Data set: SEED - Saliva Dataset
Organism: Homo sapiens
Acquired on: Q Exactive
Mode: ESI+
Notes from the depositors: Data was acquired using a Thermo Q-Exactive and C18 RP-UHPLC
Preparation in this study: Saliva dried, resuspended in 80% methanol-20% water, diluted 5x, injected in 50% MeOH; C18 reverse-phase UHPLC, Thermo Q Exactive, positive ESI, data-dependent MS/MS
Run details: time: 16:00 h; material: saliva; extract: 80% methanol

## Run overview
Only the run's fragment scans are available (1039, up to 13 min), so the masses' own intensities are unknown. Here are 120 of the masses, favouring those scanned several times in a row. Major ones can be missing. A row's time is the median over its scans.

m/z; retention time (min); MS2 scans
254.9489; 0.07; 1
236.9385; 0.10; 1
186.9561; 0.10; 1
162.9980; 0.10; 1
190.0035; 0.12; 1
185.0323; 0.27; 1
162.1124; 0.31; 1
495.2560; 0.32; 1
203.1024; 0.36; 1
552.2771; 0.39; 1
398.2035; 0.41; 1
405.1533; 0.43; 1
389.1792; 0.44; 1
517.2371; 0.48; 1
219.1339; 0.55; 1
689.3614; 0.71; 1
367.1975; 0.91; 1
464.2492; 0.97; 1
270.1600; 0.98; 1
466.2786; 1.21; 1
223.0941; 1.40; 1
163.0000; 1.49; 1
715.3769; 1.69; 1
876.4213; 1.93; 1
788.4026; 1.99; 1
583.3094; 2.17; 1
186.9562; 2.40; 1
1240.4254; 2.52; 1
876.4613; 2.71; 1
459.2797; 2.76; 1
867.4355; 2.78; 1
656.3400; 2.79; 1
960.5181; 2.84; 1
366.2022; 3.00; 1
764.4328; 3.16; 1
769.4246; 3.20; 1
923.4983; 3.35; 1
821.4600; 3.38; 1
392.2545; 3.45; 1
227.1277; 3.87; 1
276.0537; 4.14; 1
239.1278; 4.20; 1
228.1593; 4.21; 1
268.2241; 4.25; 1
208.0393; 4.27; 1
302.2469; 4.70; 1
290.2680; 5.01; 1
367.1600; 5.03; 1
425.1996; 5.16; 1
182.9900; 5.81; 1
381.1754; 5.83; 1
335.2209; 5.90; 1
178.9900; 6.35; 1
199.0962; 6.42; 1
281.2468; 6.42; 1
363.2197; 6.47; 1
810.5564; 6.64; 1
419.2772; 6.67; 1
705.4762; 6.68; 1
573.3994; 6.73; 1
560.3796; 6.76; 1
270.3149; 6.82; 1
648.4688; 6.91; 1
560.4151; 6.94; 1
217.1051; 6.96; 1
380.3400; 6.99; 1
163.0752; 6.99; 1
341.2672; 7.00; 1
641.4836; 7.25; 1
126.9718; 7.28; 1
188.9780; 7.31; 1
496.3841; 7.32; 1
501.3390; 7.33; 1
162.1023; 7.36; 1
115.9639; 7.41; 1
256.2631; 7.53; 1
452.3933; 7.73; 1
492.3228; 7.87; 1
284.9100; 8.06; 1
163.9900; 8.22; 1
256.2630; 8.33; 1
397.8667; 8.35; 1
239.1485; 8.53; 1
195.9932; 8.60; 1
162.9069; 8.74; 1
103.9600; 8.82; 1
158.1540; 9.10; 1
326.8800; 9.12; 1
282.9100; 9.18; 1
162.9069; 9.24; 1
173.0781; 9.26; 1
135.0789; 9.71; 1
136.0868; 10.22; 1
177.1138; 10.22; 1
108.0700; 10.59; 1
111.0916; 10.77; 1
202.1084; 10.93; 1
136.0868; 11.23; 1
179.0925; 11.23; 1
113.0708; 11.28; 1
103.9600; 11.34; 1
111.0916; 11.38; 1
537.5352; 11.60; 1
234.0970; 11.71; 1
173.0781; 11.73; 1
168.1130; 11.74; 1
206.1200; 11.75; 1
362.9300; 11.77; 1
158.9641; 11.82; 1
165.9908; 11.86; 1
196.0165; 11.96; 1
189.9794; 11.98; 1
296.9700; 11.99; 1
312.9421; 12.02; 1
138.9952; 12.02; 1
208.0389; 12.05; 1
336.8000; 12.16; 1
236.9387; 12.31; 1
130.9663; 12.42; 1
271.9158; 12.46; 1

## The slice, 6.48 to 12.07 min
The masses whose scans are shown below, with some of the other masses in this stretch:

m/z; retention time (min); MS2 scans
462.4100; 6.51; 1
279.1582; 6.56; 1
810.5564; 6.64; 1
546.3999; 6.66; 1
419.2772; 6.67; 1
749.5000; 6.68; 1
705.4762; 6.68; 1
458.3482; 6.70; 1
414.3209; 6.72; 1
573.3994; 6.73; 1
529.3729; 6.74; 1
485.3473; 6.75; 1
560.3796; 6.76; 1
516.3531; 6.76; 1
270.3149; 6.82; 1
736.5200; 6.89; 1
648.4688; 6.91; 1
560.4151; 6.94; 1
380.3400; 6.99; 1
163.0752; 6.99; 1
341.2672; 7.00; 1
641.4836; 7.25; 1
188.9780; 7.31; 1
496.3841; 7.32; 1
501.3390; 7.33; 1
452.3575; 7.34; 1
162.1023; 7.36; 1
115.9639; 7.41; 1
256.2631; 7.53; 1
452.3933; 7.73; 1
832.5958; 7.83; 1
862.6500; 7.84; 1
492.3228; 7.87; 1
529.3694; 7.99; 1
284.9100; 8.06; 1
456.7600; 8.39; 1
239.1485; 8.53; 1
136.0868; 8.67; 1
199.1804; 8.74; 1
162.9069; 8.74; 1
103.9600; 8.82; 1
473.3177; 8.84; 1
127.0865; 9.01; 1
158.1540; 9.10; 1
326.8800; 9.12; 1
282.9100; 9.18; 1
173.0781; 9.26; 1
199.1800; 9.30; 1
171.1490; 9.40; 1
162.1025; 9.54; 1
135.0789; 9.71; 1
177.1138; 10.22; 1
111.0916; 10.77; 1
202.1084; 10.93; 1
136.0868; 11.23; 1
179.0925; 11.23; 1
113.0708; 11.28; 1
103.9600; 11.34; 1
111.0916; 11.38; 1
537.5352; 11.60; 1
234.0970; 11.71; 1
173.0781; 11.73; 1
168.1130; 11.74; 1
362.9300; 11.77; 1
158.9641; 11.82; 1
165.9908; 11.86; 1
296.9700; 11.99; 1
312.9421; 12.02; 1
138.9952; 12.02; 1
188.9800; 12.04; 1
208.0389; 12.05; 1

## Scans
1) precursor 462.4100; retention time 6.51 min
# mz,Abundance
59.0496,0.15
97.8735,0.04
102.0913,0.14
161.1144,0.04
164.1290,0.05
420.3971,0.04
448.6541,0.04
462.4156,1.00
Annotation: By mass alone: 102.0913 C5H12NO+, 59.0496 C3H7O+. No formula scored well. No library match.

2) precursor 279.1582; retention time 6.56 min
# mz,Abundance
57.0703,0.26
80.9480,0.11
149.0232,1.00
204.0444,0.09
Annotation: By mass alone: 57.0703 C4H9+. Formula candidates: C16H23O4+ 0.38. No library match.

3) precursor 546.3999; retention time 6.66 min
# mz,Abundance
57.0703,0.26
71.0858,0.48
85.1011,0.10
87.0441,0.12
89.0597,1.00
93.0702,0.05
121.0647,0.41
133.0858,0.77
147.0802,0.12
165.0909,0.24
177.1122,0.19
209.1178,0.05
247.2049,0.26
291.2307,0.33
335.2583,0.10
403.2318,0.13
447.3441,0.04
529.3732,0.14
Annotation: [M+NH4]+ of C29H52O8; best candidate, uncertain: CCCCCCCCCc1ccc(OCCOCCOCCOCCOCCOCCOCCO)cc1. (p = 0.56). Class: Phenol ethers.
Chance of each structure for C29H52O8 [M+NH4]+: CCCCCCCCCc1ccc(OCCOCCOCCOCCOCCOCCOCCO)cc1, p=56% | CCCCCCC(C)(C)c1ccc(OCCOCCOCCOCCOCCOCCOCCO)cc1, p=9% | CCC(C)CCC(CC)c1ccc(OCCOCCOCCOCCOCCOCCOCCO)cc1, p=4% | something else, p=31%
Peaks: m/z 57.0703 C4H9+ | m/z 71.0858 C5H11+ | m/z 85.1011 C6H13+ | m/z 87.0441 C4H7O2+ | m/z 93.0702 C7H9+ | m/z 121.0647 C8H9O+ | m/z 147.0802 C10H11O+ | m/z 165.0909 C10H13O2+ | m/z 209.1178 C12H17O3+ | m/z 247.2049 C17H27O+ | m/z 403.2318 C20H35O8+ | m/z 529.3732 C29H53O8+ (loss of NH3)

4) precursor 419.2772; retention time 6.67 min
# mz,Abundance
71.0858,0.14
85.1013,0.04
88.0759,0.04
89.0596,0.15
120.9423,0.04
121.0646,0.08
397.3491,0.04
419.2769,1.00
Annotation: Likely formula C23H40O5 ([M+Na]+, ion C23H40NaO5+). This ion alone may not settle the call. (p = 0.74).
Peaks: m/z 71.0858 C5H11+ | m/z 85.1013 C6H13+ | m/z 121.0646 C8H9O+ | m/z 419.2769 C23H40NaO5+ (precursor)

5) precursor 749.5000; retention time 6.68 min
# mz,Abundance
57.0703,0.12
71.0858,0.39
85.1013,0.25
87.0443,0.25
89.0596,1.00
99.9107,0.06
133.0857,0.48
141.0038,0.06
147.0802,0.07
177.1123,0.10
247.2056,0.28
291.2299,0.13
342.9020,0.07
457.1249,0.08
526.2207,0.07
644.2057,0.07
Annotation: [M+H]+ of C39H72O13; best candidate, uncertain: CCCCCCCCCc1ccc(OCCOCCOCCOCCOCCOCCOCCOCCOCCOCCOCCOCCO)cc1. (p = 0.63).
Chance of each structure for C39H72O13 [M+H]+: CCCCCCCCCc1ccc(OCCOCCOCCOCCOCCOCCOCCOCCOCCOCCOCCOCCO)cc1, p=63% | something else, p=37%
Peaks: m/z 57.0703 C4H9+ | m/z 71.0858 C5H11+ | m/z 85.1013 C6H13+ | m/z 87.0443 C4H7O2+ | m/z 89.0596 C4H9O2+ | m/z 133.0857 C6H13O3+ | m/z 147.0802 C10H11O+ | m/z 177.1123 C8H17O4+ | m/z 247.2056 C17H27O+

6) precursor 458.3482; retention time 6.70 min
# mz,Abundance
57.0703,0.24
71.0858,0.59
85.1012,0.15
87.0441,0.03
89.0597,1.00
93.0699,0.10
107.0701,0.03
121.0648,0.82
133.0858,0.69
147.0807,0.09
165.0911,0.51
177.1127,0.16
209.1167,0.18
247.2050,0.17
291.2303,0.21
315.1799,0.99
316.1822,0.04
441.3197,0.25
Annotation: Likely formula C25H44O6 ([M+NH4]+, ion C25H48NO6+). (p = 0.98). Class: Benzene and substituted derivatives.
Chance of each structure for C25H44O6 [M+NH4]+: CCCCCCC(C)(C)c1ccc(OCCOCCOCCOCCOCCO)cc1, p=28% | CCCCCCCCCc1ccc(OCCOCCOCCOCCOCCO)cc1, p=14% | something else, p=58%
Peaks: m/z 57.0703 C4H9+ | m/z 71.0858 C5H11+ | m/z 85.1012 C6H13+ | m/z 93.0699 C7H9+ | m/z 121.0648 C8H9O+ | m/z 147.0807 C10H11O+ | m/z 165.0911 C10H13O2+ | m/z 209.1167 C12H17O3+ | m/z 247.2050 C17H27O+ | m/z 315.1799 C16H27O6+ | m/z 441.3197 C25H45O6+ (loss of NH3)

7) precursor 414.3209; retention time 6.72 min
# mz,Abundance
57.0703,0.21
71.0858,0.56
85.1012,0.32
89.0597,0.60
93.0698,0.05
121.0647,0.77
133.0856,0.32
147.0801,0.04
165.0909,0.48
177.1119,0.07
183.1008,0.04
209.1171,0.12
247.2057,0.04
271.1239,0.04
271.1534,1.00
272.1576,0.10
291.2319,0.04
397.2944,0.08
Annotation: Comes out with scan 4, and the two masses fit one molecule, C23H40O5, as [M+Na]+ there and [M+NH4]+ here. Tentatively nonoxynol 4, CCCCCCCCCc1ccc(OCCOCCOCCOCCO)cc1 or a related isomer (C23H40O5, [M+NH4]+). (p = 0.51).
Peaks: m/z 57.0703 C4H9+ | m/z 71.0858 C5H11+ | m/z 85.1012 C6H13+ | m/z 93.0698 C7H9+ | m/z 121.0647 C8H9O+ | m/z 147.0801 C10H11O+ | m/z 165.0909 C10H13O2+ | m/z 209.1171 C12H17O3+ | m/z 271.1534 C14H23O5+ | m/z 397.2944 C23H41O5+ (loss of NH3)

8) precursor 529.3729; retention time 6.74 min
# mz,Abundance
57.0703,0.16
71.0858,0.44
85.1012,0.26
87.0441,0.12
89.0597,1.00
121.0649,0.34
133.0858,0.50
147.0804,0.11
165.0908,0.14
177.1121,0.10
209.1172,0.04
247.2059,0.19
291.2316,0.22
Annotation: Appears at about the same time as scan 3, and the two masses fit one molecule, C29H52O8, as [M+NH4]+ there and [M+H]+ here. The ion is then C29H53O8+.
Chance of each structure for C29H52O8 [M+H]+: CCCCCCCCCc1ccc(OCCOCCOCCOCCOCCOCCOCCO)cc1, p=22% | CCCCCCC(C)(C)c1ccc(OCCOCCOCCOCCOCCOCCOCCO)cc1, p=15% | something else, p=63%
Peaks: m/z 57.0703 C4H9+ | m/z 71.0858 C5H11+ | m/z 85.1012 C6H13+ | m/z 87.0441 C4H7O2+ | m/z 121.0649 C8H9O+ | m/z 147.0804 C10H11O+ | m/z 165.0908 C10H13O2+ | m/z 247.2059 C17H27O+ | m/z 291.2316 C19H31O2+

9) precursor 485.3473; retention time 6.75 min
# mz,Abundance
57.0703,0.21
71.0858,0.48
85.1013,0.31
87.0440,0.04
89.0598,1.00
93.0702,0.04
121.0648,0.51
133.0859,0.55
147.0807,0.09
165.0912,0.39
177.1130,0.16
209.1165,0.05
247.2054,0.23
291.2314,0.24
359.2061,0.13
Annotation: Tentatively CCCCCCCCCc1ccc(OCCOCCOCCOCCOCCOCCO)cc1 or a related isomer (C27H48O7, [M+H]+). (p = 0.53).
Chance of each structure for C27H48O7 [M+H]+: CCCCCCCCCc1ccc(OCCOCCOCCOCCOCCOCCO)cc1, p=32% | CCCCCCC(C)(C)c1ccc(OCCOCCOCCOCCOCCOCCO)cc1, p=12% | CCC(C)CCC(CC)c1ccc(OCCOCCOCCOCCOCCOCCO)cc1, p=4% | something else, p=52%
Peaks: m/z 57.0703 C4H9+ | m/z 71.0858 C5H11+ | m/z 85.1013 C6H13+ | m/z 87.0440 C4H7O2+ | m/z 93.0702 C7H9+ | m/z 121.0648 C8H9O+ | m/z 147.0807 C10H11O+ | m/z 165.0912 C10H13O2+ | m/z 209.1165 C12H17O3+ | m/z 247.2054 C17H27O+ | m/z 291.2314 C19H31O2+ | m/z 359.2061 C18H31O7+

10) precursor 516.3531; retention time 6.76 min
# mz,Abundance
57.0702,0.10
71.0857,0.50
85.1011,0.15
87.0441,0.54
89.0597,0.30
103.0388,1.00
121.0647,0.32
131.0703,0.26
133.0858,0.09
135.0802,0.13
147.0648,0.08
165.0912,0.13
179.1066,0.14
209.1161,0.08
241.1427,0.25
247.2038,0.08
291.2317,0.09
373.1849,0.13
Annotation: Tentatively CCCCCCCCCc1ccc(OCCOCCOCCOCCOCCOCC(=O)O)cc1 or a related isomer (C27H46O8, [M+NH4]+). (p = 0.51).
Chance of each structure for C27H46O8 [M+NH4]+: CCCCCCCCCc1ccc(OCCOCCOCCOCCOCCOCC(=O)O)cc1, p=34% | CCCCCCC(C)(C)c1ccc(OCCOCCOCCOCCOCCOCC(=O)O)cc1 (in silico), p=3% | something else, p=63%
Peaks: m/z 57.0702 C4H9+ | m/z 71.0857 C5H11+ | m/z 85.1011 C6H13+ | m/z 87.0441 C4H7O2+ | m/z 103.0388 C4H7O3+ | m/z 121.0647 C8H9O+ | m/z 131.0703 C6H11O3+ | m/z 135.0802 C9H11O+ | m/z 147.0648 C6H11O4+ | m/z 165.0912 C10H13O2+ | m/z 179.1066 C11H15O2+ | m/z 241.1427 C13H21O4+ | m/z 291.2317 C19H31O2+ | m/z 373.1849 C18H29O8+

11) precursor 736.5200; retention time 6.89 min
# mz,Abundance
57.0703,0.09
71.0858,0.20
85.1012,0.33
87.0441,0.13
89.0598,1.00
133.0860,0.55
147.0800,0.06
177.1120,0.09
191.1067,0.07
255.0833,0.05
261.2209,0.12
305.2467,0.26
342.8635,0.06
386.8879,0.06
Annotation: Likely formula C38H70O12 ([M+NH4]+, ion C38H74NO12+). (p = 0.79).
Chance of each structure for C38H70O12 [M+NH4]+: CCCCCCCCCCc1ccc(OCCOCCOCCOCCOCCOCCOCCOCCOCCOCCOCCO)cc1 (in silico), p=12% | something else, p=88%
Peaks: m/z 57.0703 C4H9+ | m/z 71.0858 C5H11+ | m/z 85.1012 C6H13+ | m/z 87.0441 C4H7O2+ | m/z 89.0598 C4H9O2+ | m/z 133.0860 C6H13O3+ | m/z 147.0800 C10H11O+ | m/z 177.1120 C8H17O4+ | m/z 191.1067 C12H15O2+ | m/z 261.2209 C18H29O+ | m/z 305.2467 C20H33O2+

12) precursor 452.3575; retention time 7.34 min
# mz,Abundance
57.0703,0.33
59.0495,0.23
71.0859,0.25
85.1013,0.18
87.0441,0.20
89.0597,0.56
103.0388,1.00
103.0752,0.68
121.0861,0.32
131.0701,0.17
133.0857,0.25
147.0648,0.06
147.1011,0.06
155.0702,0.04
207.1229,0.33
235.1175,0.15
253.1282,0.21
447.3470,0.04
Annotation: Best ion formula, uncertain: C23H50NO7+. (p = 0.68).
Chance of each structure for C23H46O7 [M+NH4]+: CCCCCCCCCCCCCOC(=O)COCCOCCOCCOCCO, p=23% | CCCCCCCCCCCCCOCCOCCOCCOCCOCC(=O)O, p=8% | something else, p=69%
Peaks: m/z 57.0703 C4H9+ | m/z 59.0495 C3H7O+ | m/z 71.0859 C5H11+ | m/z 85.1013 C6H13+ | m/z 87.0441 C4H7O2+ | m/z 89.0597 C4H9O2+ | m/z 103.0388 C4H7O3+ | m/z 103.0752 C5H11O2+ | m/z 121.0861 C5H13O3+ | m/z 131.0701 C6H11O3+ | m/z 133.0857 C6H13O3+ | m/z 147.0648 C6H11O4+ | m/z 147.1011 C7H15O3+ | m/z 207.1229 C9H19O5+ | m/z 235.1175 C10H19O6+ | m/z 253.1282 C10H21O7+

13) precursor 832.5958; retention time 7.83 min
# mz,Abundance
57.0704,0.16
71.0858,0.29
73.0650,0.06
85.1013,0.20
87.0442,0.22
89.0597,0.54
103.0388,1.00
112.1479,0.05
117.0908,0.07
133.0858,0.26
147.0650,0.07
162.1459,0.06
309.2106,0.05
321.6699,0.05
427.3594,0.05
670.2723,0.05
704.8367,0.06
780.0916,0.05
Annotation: Tentatively CCCCCCCCCCCCCCCOCCOCCOCCOCCOCCOCCOCCOCCOCCOCCOCCOCCOCC(=O)O or a related isomer (C41H82O15, [M+NH4]+). (p = 0.63).
Peaks: m/z 57.0704 C4H9+ | m/z 71.0858 C5H11+ | m/z 73.0650 C4H9O+ | m/z 85.1013 C6H13+ | m/z 87.0442 C4H7O2+ | m/z 89.0597 C4H9O2+ | m/z 103.0388 C4H7O3+ | m/z 117.0908 C6H13O2+ | m/z 133.0858 C6H13O3+ | m/z 147.0650 C6H11O4+

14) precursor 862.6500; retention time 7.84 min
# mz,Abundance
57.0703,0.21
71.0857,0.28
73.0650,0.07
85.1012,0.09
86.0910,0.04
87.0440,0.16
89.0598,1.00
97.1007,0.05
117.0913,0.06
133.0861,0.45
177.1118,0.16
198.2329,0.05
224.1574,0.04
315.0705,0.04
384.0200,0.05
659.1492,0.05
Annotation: Tentatively CCCCCCCCCCCCCCCOCCOCCOCCOCCOCCOCCOCCOCCOCCOCCOCCOCCOCCOCCO or a related isomer (C43H88O15, [M+NH4]+). (p = 0.53).
Peaks: m/z 57.0703 C4H9+ | m/z 71.0857 C5H11+ | m/z 73.0650 C4H9O+ | m/z 85.1012 C6H13+ | m/z 87.0440 C4H7O2+ | m/z 89.0598 C4H9O2+ | m/z 97.1007 C7H13+ | m/z 117.0913 C6H13O2+ | m/z 133.0861 C6H13O3+ | m/z 177.1118 C8H17O4+

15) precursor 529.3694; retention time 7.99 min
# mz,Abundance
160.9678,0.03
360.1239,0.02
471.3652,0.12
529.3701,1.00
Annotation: Best ion formula, uncertain: C27H54NaO8+. A better scan would help confirm this. (p = 0.86).
Chance of each structure for C27H54O8 [M+Na]+: CCCCCCC(C)CC(C)CCCCOCCOCCOCCOCCOCCOCC(=O)O, p=16% | CCCCCCCCCCCCCCCOCCOCCOCCOCCOCCOCC(=O)O, p=3% | something else, p=81%
Peaks: m/z 471.3652 C25H52NaO6+ (loss of C2H2O2) | m/z 529.3701 C27H54NaO8+ (precursor)

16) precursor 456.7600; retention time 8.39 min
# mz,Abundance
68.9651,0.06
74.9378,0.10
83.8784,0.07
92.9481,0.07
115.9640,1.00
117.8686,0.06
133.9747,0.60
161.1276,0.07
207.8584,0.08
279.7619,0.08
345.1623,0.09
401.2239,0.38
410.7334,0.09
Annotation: Likely inorganic or metal-containing ion. (p = 0.80)

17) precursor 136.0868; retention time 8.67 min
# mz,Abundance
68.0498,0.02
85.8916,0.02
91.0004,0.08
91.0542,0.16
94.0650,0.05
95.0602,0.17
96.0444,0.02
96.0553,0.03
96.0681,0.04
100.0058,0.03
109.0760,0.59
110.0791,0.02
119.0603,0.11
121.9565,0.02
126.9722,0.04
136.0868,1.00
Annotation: The ion is C7H10N3+. (p = 1.00).
Peaks: m/z 94.0650 C6H8N+ (loss of CH2N2) | m/z 95.0602 C5H7N2+ (loss of C2H3N) | m/z 96.0553 C4H6N3+ (loss of C3H4) | m/z 109.0760 C6H9N2+ (loss of HCN) | m/z 119.0603 C7H7N2+ (loss of NH3) | m/z 136.0868 C7H10N3+ (precursor)

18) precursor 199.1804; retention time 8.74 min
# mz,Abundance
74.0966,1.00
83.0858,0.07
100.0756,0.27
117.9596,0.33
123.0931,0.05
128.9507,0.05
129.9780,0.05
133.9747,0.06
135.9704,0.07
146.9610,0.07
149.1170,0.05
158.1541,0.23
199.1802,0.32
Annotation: Likely formula C11H22N2O ([M+H]+, ion C11H23N2O+). (p = 0.98). Class: Organic carbonic acids and derivatives.
Chance of each structure for C11H22N2O [M+H]+: 3-cyclohexyl-1,1-diethylurea, CCN(CC)C(=O)NC1CCCCC1, p=35% | something else, p=65%
Peaks: m/z 74.0966 C4H12N+ | m/z 83.0858 C6H11+ | m/z 100.0756 C5H10NO+ (loss of C6H13N) | m/z 158.1541 C9H20NO+ (loss of C2H3N) | m/z 199.1802 C11H23N2O+ (precursor)

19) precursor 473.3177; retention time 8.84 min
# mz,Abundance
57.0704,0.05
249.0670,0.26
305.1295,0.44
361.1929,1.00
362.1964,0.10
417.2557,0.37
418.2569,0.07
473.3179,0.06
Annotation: Likely formula C29H45O3P ([M+H]+, ion C29H46O3P+). (p = 0.94). Class: Benzene and substituted derivatives.
Chance of each structure for C29H45O3P [M+H]+: CC(C)(C)c1ccc(OP(C)(=O)Oc2ccc(C(C)(C)C)cc2C(C)(C)C)c(C(C)(C)C)c1, p=25% | bis(2,4-ditert-butylphenyl) methyl phosphite, COP(Oc1ccc(C(C)(C)C)cc1C(C)(C)C)Oc1ccc(C(C)(C)C)cc1C(C)(C)C, p=14% | Cc1cc(C(C)(C)C)c(OP(O)Oc2ccc(C(C)(C)C)cc2C(C)(C)C)c(C(C)(C)C)c1, p=11% | something else, p=50%
Peaks: m/z 57.0704 C4H9+ | m/z 249.0670 C13H14O3P+ | m/z 305.1295 C17H22O3P+ | m/z 361.1929 C21H30O3P+ | m/z 417.2557 C25H38O3P+ (loss of C4H8) | m/z 473.3179 C29H46O3P+ (precursor)

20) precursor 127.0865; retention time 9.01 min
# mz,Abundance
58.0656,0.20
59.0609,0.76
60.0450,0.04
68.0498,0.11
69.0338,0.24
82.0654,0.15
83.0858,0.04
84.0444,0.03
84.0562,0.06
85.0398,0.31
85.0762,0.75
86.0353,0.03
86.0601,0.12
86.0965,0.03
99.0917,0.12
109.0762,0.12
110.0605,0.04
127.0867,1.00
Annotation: The ion is C6H11N2O+. (p = 1.00).
Peaks: m/z 58.0656 C3H8N+ (loss of C3H3NO) | m/z 59.0609 C2H7N2+ (loss of C4H4O) | m/z 60.0450 C2H6NO+ (loss of C4H5N) | m/z 68.0498 C4H6N+ (loss of C2H5NO) | m/z 69.0338 C4H5O+ (loss of C2H6N2) | m/z 82.0654 C5H8N+ (loss of CH3NO) | m/z 85.0398 C3H5N2O+ (loss of C3H6) | m/z 85.0762 C4H9N2+ (loss of C2H2O) | m/z 86.0601 C4H8NO+ (loss of C2H3N) | m/z 99.0917 C5H11N2+ (loss of CO) | m/z 109.0762 C6H9N2+ (loss of H2O) | m/z 110.0605 C6H8NO+ (loss of NH3) | m/z 127.0867 C6H11N2O+ (precursor)

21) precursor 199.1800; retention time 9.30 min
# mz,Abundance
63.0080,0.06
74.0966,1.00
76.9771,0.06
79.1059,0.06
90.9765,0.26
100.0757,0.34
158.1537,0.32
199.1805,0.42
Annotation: The ion is C11H23N2O+. (p = 1.00). Class: Organic carbonic acids and derivatives.
Peaks: m/z 74.0966 C4H12N+ | m/z 100.0757 C5H10NO+ (loss of C6H13N) | m/z 158.1537 C9H20NO+ (loss of C2H3N) | m/z 199.1805 C11H23N2O+ (precursor)

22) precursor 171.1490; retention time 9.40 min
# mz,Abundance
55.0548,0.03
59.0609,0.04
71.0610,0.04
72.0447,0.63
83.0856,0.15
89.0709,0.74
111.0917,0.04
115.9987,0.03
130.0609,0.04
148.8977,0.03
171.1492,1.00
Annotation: Likely formula C9H18N2O ([M+H]+, ion C9H19N2O+). (p = 0.90).
Chance of each structure for C9H18N2O [M+H]+: 3-Cyclohexyl-1,1-dimethylurea, CN(C)C(=O)NC1CCCCC1, p=23% | something else, p=77%
Peaks: m/z 55.0548 C4H7+ | m/z 59.0609 C2H7N2+ | m/z 71.0610 C3H7N2+ | m/z 72.0447 C3H6NO+ (loss of C6H13N) | m/z 83.0856 C6H11+ (loss of C3H8N2O) | m/z 89.0709 C3H9N2O+ (loss of C6H10) | m/z 111.0917 C6H11N2+ (loss of C3H8O) | m/z 171.1492 C9H19N2O+ (precursor)

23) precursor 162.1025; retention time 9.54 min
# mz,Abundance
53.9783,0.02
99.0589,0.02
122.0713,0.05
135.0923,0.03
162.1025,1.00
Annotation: Likely formula C9H11N3 ([M+H]+, ion C9H12N3+). (p = 0.90).
Chance of each structure for C9H11N3 [M+H]+: 4,8-dimethyl-3,8a-dihydropyrido[3,2-d]pyrimidine, CC1=CC=NC2=C(C)NC=NC12, p=10% | Nc1cnc2c(c1)C1CC1CN2, p=6% | 3,5,7-trimethylpyrazolo[1,5-a]pyrimidine, Cc1cc(C)n2ncc(C)c2n1, p=5% | something else, p=79%
Peaks: m/z 122.0713 C6H8N3+ (loss of C3H4) | m/z 135.0923 C8H11N2+ (loss of HCN) | m/z 162.1025 C9H12N3+ (precursor)

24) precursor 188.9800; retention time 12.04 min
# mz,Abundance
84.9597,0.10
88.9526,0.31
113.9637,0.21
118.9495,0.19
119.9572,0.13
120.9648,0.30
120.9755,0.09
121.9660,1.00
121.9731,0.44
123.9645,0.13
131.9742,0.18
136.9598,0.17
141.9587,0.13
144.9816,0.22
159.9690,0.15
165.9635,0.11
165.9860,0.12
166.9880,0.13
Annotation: Likely inorganic or metal-containing ion. (p = 0.80)

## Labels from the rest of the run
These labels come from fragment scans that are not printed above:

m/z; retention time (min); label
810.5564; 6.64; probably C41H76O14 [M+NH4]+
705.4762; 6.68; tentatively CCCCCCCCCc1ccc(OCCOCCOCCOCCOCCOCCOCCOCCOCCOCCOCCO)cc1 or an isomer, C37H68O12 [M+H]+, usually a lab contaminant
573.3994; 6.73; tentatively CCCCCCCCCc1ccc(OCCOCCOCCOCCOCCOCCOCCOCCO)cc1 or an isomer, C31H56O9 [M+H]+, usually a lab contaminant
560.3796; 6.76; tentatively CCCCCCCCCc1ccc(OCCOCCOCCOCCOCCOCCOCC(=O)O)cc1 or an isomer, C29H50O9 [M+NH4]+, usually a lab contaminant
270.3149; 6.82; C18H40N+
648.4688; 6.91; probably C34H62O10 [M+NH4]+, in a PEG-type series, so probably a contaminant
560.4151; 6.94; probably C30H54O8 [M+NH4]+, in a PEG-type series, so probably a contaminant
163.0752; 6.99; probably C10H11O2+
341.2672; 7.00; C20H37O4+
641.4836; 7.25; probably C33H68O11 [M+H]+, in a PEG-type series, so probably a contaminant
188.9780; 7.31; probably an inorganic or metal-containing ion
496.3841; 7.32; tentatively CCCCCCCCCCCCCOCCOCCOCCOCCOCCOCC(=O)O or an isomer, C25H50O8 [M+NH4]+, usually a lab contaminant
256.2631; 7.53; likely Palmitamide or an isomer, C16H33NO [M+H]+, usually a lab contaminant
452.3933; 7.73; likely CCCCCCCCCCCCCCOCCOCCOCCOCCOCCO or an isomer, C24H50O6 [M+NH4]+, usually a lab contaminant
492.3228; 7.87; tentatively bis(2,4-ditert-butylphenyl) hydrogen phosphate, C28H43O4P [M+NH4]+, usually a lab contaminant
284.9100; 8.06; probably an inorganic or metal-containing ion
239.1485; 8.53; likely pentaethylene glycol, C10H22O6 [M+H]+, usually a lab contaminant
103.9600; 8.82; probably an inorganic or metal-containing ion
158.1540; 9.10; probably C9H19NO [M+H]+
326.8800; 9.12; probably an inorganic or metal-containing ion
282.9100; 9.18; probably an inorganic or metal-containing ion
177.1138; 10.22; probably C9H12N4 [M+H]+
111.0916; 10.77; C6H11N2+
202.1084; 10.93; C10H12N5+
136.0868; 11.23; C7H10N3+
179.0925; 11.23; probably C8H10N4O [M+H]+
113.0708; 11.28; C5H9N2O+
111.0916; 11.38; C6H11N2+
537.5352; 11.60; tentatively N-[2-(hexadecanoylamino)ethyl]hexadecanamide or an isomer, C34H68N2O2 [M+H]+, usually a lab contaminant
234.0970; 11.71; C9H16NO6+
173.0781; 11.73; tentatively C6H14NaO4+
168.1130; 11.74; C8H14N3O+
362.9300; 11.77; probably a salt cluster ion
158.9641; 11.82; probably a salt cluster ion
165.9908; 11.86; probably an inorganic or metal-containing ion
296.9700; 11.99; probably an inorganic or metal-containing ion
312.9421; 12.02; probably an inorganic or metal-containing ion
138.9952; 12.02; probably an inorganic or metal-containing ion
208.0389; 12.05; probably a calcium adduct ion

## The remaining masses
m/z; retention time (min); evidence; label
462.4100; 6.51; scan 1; unknown
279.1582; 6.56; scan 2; unknown
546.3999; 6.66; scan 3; tentatively CCCCCCCCCc1ccc(OCCOCCOCCOCCOCCOCCOCCO)cc1, C29H52O8 [M+NH4]+, usually a lab contaminant
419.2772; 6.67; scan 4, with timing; probably [M+Na]+ of the molecule that gives 414.3209 (tentatively nonoxynol 4 or an isomer), usually a lab contaminant
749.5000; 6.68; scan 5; tentatively CCCCCCCCCc1ccc(OCCOCCOCCOCCOCCOCCOCCOCCOCCOCCOCCOCCO)cc1, C39H72O13 [M+H]+, usually a lab contaminant
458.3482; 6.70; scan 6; probably C25H44O6 [M+NH4]+, in a PEG-type series, so probably a contaminant
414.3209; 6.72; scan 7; tentatively nonoxynol 4 or an isomer, C23H40O5 [M+NH4]+, usually a lab contaminant
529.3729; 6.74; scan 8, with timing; probably [M+H]+ of the molecule that gives 546.3999 (tentatively CCCCCCCCCc1ccc(OCCOCCOCCOCCOCCOCCOCCO)cc1), usually a lab contaminant
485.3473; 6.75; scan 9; tentatively CCCCCCCCCc1ccc(OCCOCCOCCOCCOCCOCCO)cc1 or an isomer, C27H48O7 [M+H]+, usually a lab contaminant
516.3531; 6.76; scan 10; tentatively CCCCCCCCCc1ccc(OCCOCCOCCOCCOCCOCC(=O)O)cc1 or an isomer, C27H46O8 [M+NH4]+, usually a lab contaminant
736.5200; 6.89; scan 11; probably C38H70O12 [M+NH4]+, in a PEG-type series, so probably a contaminant
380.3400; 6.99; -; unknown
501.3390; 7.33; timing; probably [M+Na]+ of the molecule that gives 496.3841 (tentatively CCCCCCCCCCCCCOCCOCCOCCOCCOCCOCC(=O)O or an isomer), usually a lab contaminant
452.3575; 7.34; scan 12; tentatively C23H50NO7+, in a PEG-type series, so probably a contaminant
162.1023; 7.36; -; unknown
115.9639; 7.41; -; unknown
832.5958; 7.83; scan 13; tentatively CCCCCCCCCCCCCCCOCCOCCOCCOCCOCCOCCOCCOCCOCCOCCOCCOCCOCC(=O)O or an isomer, C41H82O15 [M+NH4]+, usually a lab contaminant
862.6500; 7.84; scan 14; tentatively CCCCCCCCCCCCCCCOCCOCCOCCOCCOCCOCCOCCOCCOCCOCCOCCOCCOCCOCCO or an isomer, C43H88O15 [M+NH4]+, usually a lab contaminant
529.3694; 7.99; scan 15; tentatively C27H54NaO8+
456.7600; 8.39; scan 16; probably an inorganic or metal-containing ion
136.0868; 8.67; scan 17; C7H10N3+
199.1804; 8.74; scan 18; probably C11H22N2O [M+H]+
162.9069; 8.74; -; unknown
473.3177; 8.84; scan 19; probably C29H45O3P [M+H]+
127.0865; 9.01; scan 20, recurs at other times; C6H11N2O+ (perhaps background, or a peak's tail)
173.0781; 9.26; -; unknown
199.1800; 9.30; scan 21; C11H23N2O+
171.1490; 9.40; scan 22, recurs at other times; probably C9H18N2O [M+H]+ (perhaps background, or a peak's tail)
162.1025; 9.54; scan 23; probably C9H11N3 [M+H]+
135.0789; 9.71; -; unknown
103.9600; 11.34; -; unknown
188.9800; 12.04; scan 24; probably an inorganic or metal-containing ion

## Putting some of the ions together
- At 6.66 min, 2 masses probably come from one molecule, tentatively CCCCCCCCCc1ccc(OCCOCCOCCOCCOCCOCCOCCO)cc1 (C29H52O8), usually a lab contaminant: 546.3999 [M+NH4]+ and 529.3729 [M+H]+.
- At 6.72 min, 2 masses probably come from one molecule, tentatively nonoxynol 4 or an isomer (C23H40O5), usually a lab contaminant: 414.3209 [M+NH4]+ and 419.2772 [M+Na]+.
- At 7.32 min, 2 masses probably come from one molecule, tentatively CCCCCCCCCCCCCOCCOCCOCCOCCOCCOCC(=O)O or an isomer (C25H50O8), usually a lab contaminant: 496.3841 [M+NH4]+ and 501.3390 [M+Na]+.